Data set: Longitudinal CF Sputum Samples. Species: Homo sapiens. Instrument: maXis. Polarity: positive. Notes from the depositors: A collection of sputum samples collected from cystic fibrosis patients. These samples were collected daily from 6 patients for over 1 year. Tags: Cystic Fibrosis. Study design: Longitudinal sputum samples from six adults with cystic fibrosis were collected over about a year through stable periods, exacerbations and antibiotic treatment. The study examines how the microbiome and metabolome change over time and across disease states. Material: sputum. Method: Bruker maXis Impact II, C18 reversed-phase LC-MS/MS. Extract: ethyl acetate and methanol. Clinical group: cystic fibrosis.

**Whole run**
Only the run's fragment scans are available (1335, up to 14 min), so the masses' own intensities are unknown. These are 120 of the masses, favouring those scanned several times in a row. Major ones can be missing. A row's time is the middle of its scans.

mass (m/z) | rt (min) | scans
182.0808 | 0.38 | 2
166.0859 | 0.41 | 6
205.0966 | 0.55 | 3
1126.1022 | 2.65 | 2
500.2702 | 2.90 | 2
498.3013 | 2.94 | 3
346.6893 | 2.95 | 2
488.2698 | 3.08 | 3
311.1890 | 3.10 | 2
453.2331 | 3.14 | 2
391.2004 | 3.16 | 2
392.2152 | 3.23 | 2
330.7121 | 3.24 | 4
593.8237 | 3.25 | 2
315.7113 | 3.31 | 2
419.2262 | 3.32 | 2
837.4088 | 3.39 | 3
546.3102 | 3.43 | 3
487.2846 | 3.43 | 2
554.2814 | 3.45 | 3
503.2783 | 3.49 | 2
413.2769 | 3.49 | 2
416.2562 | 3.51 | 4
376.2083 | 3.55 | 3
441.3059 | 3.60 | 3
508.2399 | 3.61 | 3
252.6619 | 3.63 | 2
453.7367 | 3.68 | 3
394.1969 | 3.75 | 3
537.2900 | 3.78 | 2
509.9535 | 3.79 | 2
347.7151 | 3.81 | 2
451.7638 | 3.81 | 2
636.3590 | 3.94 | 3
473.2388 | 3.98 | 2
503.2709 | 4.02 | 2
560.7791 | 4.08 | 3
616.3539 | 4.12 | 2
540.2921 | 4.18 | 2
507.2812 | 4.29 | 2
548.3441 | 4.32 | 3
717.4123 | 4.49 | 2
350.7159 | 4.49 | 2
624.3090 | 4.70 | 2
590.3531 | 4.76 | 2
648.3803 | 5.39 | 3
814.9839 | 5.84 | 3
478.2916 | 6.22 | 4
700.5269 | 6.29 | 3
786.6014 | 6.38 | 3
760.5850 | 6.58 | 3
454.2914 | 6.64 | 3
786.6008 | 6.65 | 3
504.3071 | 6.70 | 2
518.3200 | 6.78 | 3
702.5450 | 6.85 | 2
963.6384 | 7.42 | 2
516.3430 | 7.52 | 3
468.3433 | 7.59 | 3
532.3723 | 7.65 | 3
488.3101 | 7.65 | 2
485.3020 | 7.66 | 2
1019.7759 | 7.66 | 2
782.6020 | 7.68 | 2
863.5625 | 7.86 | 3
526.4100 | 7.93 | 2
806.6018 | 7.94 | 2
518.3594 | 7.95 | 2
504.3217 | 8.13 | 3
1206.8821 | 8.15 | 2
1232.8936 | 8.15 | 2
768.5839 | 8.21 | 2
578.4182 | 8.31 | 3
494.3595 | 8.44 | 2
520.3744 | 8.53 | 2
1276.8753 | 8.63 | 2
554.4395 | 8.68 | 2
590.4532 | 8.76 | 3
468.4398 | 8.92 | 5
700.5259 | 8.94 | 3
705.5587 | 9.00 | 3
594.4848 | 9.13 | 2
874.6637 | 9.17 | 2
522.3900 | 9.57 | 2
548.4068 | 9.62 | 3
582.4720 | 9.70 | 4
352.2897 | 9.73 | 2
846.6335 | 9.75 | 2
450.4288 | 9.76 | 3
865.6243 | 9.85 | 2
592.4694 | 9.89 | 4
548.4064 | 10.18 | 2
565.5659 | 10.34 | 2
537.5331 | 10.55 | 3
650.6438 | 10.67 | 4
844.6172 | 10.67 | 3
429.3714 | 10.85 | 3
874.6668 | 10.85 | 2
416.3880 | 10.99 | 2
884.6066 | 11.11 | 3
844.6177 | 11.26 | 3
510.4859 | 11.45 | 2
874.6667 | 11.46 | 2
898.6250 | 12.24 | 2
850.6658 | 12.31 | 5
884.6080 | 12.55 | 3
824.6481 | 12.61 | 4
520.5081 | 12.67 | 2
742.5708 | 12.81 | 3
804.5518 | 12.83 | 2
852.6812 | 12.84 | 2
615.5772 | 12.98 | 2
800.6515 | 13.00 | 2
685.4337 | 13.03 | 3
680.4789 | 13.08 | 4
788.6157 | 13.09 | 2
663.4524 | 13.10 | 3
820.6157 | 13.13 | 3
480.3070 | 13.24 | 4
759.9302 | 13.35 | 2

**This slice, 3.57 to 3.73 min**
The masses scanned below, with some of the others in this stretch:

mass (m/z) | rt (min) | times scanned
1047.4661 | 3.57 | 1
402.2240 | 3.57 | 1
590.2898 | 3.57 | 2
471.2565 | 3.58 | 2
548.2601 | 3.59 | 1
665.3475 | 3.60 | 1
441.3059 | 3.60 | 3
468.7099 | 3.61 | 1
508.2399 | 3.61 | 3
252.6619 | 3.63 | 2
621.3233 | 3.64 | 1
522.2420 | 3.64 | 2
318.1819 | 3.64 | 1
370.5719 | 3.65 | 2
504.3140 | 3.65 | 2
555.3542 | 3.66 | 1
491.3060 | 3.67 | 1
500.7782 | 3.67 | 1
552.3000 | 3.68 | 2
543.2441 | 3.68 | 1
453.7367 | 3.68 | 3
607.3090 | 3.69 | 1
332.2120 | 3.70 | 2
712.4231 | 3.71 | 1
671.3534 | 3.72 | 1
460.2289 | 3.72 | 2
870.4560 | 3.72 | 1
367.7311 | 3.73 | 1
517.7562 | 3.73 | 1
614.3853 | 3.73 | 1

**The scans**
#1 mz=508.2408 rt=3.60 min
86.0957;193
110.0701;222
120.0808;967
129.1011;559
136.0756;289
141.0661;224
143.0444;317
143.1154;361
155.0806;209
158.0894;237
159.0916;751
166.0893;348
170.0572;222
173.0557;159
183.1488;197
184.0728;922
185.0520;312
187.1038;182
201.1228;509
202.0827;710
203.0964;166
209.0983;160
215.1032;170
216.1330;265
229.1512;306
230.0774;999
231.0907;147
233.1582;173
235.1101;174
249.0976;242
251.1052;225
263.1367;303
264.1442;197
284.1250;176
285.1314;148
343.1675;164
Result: Small ions: 173.0557 C6H9N2O4+, 159.0916 C10H11N2+, 155.0806 C7H11N2O2+, 143.0444 C5H7N2O3+, 136.0756 C8H10NO+, 120.0808 C8H10N+, 86.0957 C5H12N+. Commonly read as 159.0916 (tryptophan immonium), 136.0756 (tyrosine immonium), 120.0808 (phenylalanine immonium), though other structures fit. No confident formula. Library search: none.

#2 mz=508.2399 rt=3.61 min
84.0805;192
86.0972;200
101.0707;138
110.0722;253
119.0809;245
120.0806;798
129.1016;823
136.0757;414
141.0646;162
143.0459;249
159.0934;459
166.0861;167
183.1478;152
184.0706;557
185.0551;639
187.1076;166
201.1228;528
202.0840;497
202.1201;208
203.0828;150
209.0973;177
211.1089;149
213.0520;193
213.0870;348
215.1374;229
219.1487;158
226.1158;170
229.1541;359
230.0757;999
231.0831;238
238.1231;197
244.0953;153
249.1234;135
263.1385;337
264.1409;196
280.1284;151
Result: Small ions: 166.0861 C9H12NO2+, 136.0757 C8H10NO+, 129.1016 C6H13N2O+, 120.0806 C8H10N+, 119.0809 C4H11N2O2+, 101.0707 C4H9N2O+, 84.0805 C5H10N+. Commonly read as 136.0757 (tyrosine immonium), 120.0806 (phenylalanine immonium), 84.0805 (lysine or pipecolate immonium), though other structures fit. No confident formula. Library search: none.

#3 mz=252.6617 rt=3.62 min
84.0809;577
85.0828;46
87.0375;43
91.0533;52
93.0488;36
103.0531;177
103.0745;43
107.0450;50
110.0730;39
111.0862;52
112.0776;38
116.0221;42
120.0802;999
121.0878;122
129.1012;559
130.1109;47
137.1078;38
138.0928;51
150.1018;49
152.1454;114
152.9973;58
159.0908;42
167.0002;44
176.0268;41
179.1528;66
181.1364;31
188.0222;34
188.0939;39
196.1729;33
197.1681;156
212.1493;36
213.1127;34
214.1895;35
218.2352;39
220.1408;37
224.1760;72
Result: No confident formula. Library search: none.

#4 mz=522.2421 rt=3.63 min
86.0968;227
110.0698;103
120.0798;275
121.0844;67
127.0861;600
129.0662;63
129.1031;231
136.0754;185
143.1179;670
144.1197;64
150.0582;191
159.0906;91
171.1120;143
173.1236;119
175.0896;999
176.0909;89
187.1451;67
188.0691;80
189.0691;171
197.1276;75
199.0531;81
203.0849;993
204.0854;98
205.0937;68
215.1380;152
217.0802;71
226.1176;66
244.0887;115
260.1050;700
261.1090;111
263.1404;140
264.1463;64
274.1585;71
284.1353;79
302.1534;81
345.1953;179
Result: Best ion formula, uncertain: C21H40N5O6S2+.
Peak formulas, by exact mass:
  86.0968 C5H12N+
  120.0798 C8H10N+
  127.0861 C6H11N2O+
  129.0662 C5H9N2O2+
  136.0754 C8H10NO+
  143.1179 C7H15N2O+
  150.0582 C5H12NO2S+
  159.0906 C10H11N2+
  171.1120 C8H15N2O2+
  175.0896 C7H15N2OS+
  197.1276 C10H17N2O2+
  215.1380 C10H19N2O3+
  226.1176 C10H16N3O3+
  284.1353 C11H18N5O4+
  302.1534 C13H24N3O3S+
  345.1953 C15H29N4O3S+ loss of C6H11NO3S

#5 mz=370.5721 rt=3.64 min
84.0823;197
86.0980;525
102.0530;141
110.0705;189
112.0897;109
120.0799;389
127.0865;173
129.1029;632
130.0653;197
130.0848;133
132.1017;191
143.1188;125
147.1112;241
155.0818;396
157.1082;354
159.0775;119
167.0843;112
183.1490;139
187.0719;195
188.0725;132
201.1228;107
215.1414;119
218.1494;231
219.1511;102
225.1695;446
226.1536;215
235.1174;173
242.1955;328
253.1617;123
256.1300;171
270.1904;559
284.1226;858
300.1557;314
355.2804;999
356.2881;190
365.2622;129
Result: Small ions: 157.1082 C6H13N4O+, 132.1017 C6H14NO2+, 130.0653 C9H8N+, 127.0865 C6H11N2O+, 110.0705 C5H8N3+. Commonly read as 130.0653 (indole methylene), 110.0705 (histidine immonium), though other structures fit. No confident formula. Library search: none.

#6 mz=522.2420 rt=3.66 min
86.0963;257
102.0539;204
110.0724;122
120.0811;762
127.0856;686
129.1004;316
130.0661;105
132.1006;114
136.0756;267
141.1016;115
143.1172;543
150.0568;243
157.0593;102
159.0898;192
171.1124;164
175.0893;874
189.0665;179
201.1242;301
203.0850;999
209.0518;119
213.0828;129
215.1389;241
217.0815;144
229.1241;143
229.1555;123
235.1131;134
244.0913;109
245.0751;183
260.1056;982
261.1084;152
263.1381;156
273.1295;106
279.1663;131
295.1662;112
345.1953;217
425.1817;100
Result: Best ion formula, uncertain: C21H40N5O6S2+.
Peak formulas, by exact mass:
  86.0963 C5H12N+
  102.0539 C4H8NO2+
  120.0811 C8H10N+
  127.0856 C6H11N2O+
  136.0756 C8H10NO+
  141.1016 C7H13N2O+
  143.1172 C7H15N2O+
  171.1124 C8H15N2O2+
  175.0893 C7H15N2OS+
  215.1389 C10H19N2O3+
  235.1131 C12H17N3S+•
  263.1381 C14H19N2O3+
  273.1295 C17H21OS+
  345.1953 C15H29N4O3S+ loss of C6H11NO3S

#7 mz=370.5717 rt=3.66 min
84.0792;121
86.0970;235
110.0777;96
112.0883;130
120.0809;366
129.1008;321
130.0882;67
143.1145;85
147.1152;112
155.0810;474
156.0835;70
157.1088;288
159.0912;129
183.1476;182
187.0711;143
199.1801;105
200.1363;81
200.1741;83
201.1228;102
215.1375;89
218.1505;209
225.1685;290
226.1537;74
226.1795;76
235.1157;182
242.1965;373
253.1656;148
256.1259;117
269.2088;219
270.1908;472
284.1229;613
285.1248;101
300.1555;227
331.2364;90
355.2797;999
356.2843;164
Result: Small ions: 159.0912 C10H11N2+, 155.0810 C7H11N2O2+, 120.0809 C8H10N+. Commonly read as 120.0809 (phenylalanine immonium), though other structures fit. No confident formula. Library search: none.

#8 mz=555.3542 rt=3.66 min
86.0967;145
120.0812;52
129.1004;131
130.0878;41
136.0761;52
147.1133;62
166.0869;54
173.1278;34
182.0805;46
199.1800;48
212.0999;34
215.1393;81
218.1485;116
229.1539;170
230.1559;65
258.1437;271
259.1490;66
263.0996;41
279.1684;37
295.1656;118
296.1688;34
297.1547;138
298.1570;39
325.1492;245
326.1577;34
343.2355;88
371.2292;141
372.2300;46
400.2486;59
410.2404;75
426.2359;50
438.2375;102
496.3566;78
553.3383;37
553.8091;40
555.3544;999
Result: Small ions: 173.1278 C8H17N2O2+, 86.0967 C5H12N+. Commonly read as 86.0967 (leucine or isoleucine immonium), though other structures fit. No confident formula. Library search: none.

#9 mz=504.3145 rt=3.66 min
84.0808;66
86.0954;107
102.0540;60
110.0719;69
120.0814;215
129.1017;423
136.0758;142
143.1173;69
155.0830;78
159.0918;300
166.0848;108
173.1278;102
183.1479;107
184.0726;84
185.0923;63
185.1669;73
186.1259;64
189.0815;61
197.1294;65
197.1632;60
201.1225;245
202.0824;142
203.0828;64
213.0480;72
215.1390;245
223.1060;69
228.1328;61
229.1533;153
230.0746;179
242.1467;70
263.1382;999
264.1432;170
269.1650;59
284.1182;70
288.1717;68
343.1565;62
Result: Small ions: 173.1278 C8H17N2O2+, 159.0918 C10H11N2+, 143.1173 C7H15N2O+, 136.0758 C8H10NO+, 129.1017 C6H13N2O+, 84.0808 C5H10N+. Commonly read as 159.0918 (tryptophan immonium), though other structures fit. No confident formula. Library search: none.

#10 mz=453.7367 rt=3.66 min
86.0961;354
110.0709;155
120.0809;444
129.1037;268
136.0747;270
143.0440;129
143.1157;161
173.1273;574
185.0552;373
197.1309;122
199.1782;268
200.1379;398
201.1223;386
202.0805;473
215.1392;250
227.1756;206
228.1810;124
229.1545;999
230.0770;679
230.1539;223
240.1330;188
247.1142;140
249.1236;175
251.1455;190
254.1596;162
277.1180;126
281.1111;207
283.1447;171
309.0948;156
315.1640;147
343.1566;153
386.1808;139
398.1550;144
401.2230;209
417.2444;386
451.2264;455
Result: Small ions: 120.0809 C8H10N+, 110.0709 C5H8N3+, 86.0961 C5H12N+. Commonly read as 120.0809 (phenylalanine immonium), 110.0709 (histidine immonium), 86.0961 (leucine or isoleucine immonium), though other structures fit. No confident formula. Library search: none.

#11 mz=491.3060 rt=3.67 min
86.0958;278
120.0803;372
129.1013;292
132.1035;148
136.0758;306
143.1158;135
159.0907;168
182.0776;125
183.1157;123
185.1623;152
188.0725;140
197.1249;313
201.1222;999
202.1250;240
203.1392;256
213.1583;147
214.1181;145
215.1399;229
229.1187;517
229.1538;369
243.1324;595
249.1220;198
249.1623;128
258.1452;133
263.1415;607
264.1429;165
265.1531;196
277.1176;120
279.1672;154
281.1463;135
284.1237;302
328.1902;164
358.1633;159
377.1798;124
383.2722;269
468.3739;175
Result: Best ion formula, uncertain: C22H43N4O8+. This ion alone may not settle the call.
Peak formulas, by exact mass:
  86.0958 C5H12N+
  120.0803 C8H10N+
  129.1013 C6H13N2O+
  136.0758 C8H10NO+
  159.0907 C10H11N2+
  183.1157 C14H15+
  197.1249 C5H17N4O4+
  201.1222 C9H17N2O3+
  203.1392 C9H19N2O3+
  213.1583 C11H21N2O2+
  214.1181 C9H16N3O3+
  229.1538 C11H21N2O3+
  243.1324 C11H19N2O4+
  249.1220 C13H17N2O3+
  249.1623 C19H21+
  263.1415 C19H19O+
  265.1531 C14H21N2O3+
  284.1237 C14H20O6+•
  328.1902 C20H26NO3+

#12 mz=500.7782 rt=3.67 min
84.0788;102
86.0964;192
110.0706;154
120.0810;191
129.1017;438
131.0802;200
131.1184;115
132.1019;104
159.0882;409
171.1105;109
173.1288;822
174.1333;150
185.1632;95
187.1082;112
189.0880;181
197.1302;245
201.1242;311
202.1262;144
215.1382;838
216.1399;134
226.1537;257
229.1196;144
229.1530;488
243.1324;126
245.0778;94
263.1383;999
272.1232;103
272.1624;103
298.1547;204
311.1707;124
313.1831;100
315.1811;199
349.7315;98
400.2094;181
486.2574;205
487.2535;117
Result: Small ions: 132.1019 C6H14NO2+, 129.1017 C6H13N2O+, 110.0706 C5H8N3+, 86.0964 C5H12N+. Commonly read as 110.0706 (histidine immonium), 86.0964 (leucine or isoleucine immonium), though other structures fit. No confident formula. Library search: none.

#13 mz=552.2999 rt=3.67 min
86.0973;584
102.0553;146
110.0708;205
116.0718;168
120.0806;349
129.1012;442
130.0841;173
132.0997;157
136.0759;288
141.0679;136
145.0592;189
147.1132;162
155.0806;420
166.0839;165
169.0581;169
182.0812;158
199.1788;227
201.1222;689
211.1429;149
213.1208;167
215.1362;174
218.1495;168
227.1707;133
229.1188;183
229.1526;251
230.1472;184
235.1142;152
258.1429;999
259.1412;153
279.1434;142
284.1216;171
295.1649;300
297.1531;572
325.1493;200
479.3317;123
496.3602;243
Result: Best ion formula, uncertain: C26H42N5O8+.
Peak formulas, by exact mass:
  102.0553 C4H8NO2+
  110.0708 C5H8N3+
  120.0806 C8H10N+
  129.1012 C6H13N2O+
  136.0759 C8H10NO+
  147.1132 C6H15N2O2+
  155.0806 C7H11N2O2+
  182.0812 C9H12NO3+
  201.1222 C9H17N2O3+
  211.1429 C11H19N2O2+
  213.1208 C8H15N5O2+•
  218.1495 C9H20N3O3+
  279.1434 C12H23O7+
  295.1649 C15H23N2O4+
  297.1531 C12H25O8+
  325.1493 C14H21N4O5+

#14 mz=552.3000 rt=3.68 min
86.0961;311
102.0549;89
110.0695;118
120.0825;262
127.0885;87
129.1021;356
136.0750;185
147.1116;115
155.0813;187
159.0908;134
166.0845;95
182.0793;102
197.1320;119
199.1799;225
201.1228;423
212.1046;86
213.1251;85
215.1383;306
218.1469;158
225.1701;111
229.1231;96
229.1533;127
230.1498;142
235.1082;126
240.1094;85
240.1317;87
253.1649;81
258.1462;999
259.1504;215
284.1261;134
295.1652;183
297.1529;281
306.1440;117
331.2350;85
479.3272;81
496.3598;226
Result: Best ion formula, uncertain: C26H42N5O8+.
Peak formulas, by exact mass:
  86.0961 C5H12N+
  102.0549 C4H8NO2+
  129.1021 C6H13N2O+
  136.0750 C8H10NO+
  147.1116 C6H15N2O2+
  155.0813 C7H11N2O2+
  159.0908 C10H11N2+
  182.0793 C7H10N4O2+•
  197.1320 C15H17+
  199.1799 C11H23N2O+
  201.1228 C9H17N2O3+
  215.1383 C10H19N2O3+
  225.1701 C11H21N4O+
  229.1533 C11H21N2O3+
  230.1498 C10H20N3O3+
  240.1094 C9H14N5O3+
  253.1649 C12H21N4O2+
  284.1261 C15H16N4O2+•
  295.1652 C15H23N2O4+
  297.1529 C12H25O8+
  306.1440 C15H20N3O4+

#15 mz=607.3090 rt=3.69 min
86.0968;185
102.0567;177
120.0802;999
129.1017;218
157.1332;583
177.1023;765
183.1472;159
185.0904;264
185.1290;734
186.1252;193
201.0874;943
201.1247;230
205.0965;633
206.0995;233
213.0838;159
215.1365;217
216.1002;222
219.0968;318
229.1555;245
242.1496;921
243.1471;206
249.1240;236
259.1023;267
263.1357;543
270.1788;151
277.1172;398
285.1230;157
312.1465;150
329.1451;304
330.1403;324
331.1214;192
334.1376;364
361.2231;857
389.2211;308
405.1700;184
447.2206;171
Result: C28H43N6O9+; most likely C28H42N6O9 as [M+H]+. No structure assigned.
Peak formulas, by exact mass:
  86.0968 C5H12N+
  120.0802 C8H10N+
  129.1017 C6H13N2O+
  157.1332 C8H17N2O+
  177.1023 C10H13N2O+
  185.0904 C6H11N5O2+•
  201.1247 C12H15N3+•
  205.0965 C11H13N2O2+
  216.1002 C11H12N4O+•
  219.0968 C8H15N2O5+
  242.1496 C11H20N3O3+
  243.1471 C13H17N5+•
  270.1788 C11H22N6O2+•
  277.1172 C14H17N2O4+
  285.1230 C16H17N2O3+
  312.1465 C18H20N2O3+•
  329.1451 C13H21N4O6+
  330.1403 C12H20N5O6+
  331.1214 C24H15N2+
  334.1376 C14H18N6O4+•
  361.2231 C19H29N4O3+
  389.2211 C25H29N2O2+
  447.2206 C19H33N3O9+•
Structure candidates for C28H42N6O9 [M+H]+, most likely first:
  CC(C)CC(NC(=O)C(C)N)C(=O)NCC(=O)NC(Cc1ccccc1)C(=O)NC(CCC(=O)O)C(=O)NC(C)C(=O)O (in silico) 0.11
  other 0.89

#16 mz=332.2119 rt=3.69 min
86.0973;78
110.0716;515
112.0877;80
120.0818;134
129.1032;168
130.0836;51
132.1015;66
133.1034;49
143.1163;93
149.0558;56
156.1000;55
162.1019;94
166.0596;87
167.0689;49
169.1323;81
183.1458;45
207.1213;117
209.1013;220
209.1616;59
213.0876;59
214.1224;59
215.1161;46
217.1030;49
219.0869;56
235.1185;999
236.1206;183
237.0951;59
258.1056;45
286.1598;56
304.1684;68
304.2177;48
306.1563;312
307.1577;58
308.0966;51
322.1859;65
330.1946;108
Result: Small ions: 162.1019 C9H12N3+, 132.1015 C6H14NO2+. No confident formula. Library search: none.

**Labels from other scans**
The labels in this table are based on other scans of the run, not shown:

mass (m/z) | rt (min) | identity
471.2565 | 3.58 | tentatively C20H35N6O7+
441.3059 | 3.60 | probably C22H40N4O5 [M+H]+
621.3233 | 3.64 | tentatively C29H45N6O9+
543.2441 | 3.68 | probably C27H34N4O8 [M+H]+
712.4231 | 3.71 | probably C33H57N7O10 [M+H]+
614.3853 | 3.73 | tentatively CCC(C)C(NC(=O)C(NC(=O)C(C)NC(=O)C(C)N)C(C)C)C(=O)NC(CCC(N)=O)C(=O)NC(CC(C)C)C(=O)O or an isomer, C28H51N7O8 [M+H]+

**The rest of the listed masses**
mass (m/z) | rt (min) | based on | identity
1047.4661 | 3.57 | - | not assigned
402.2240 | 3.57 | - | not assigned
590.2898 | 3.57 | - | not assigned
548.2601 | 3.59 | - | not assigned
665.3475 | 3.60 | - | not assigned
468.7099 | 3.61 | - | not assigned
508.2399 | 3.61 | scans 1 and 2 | not assigned
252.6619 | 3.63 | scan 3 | not assigned
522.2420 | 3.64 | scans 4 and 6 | tentatively C21H40N5O6S2+
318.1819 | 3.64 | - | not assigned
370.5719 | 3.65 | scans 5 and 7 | not assigned
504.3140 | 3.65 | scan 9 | not assigned
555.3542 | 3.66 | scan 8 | not assigned
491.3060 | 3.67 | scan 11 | tentatively C22H43N4O8+
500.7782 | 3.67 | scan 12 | not assigned
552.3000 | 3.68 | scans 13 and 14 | tentatively C26H42N5O8+
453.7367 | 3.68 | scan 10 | not assigned
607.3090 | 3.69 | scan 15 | probably C28H42N6O9 [M+H]+
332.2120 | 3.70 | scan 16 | not assigned
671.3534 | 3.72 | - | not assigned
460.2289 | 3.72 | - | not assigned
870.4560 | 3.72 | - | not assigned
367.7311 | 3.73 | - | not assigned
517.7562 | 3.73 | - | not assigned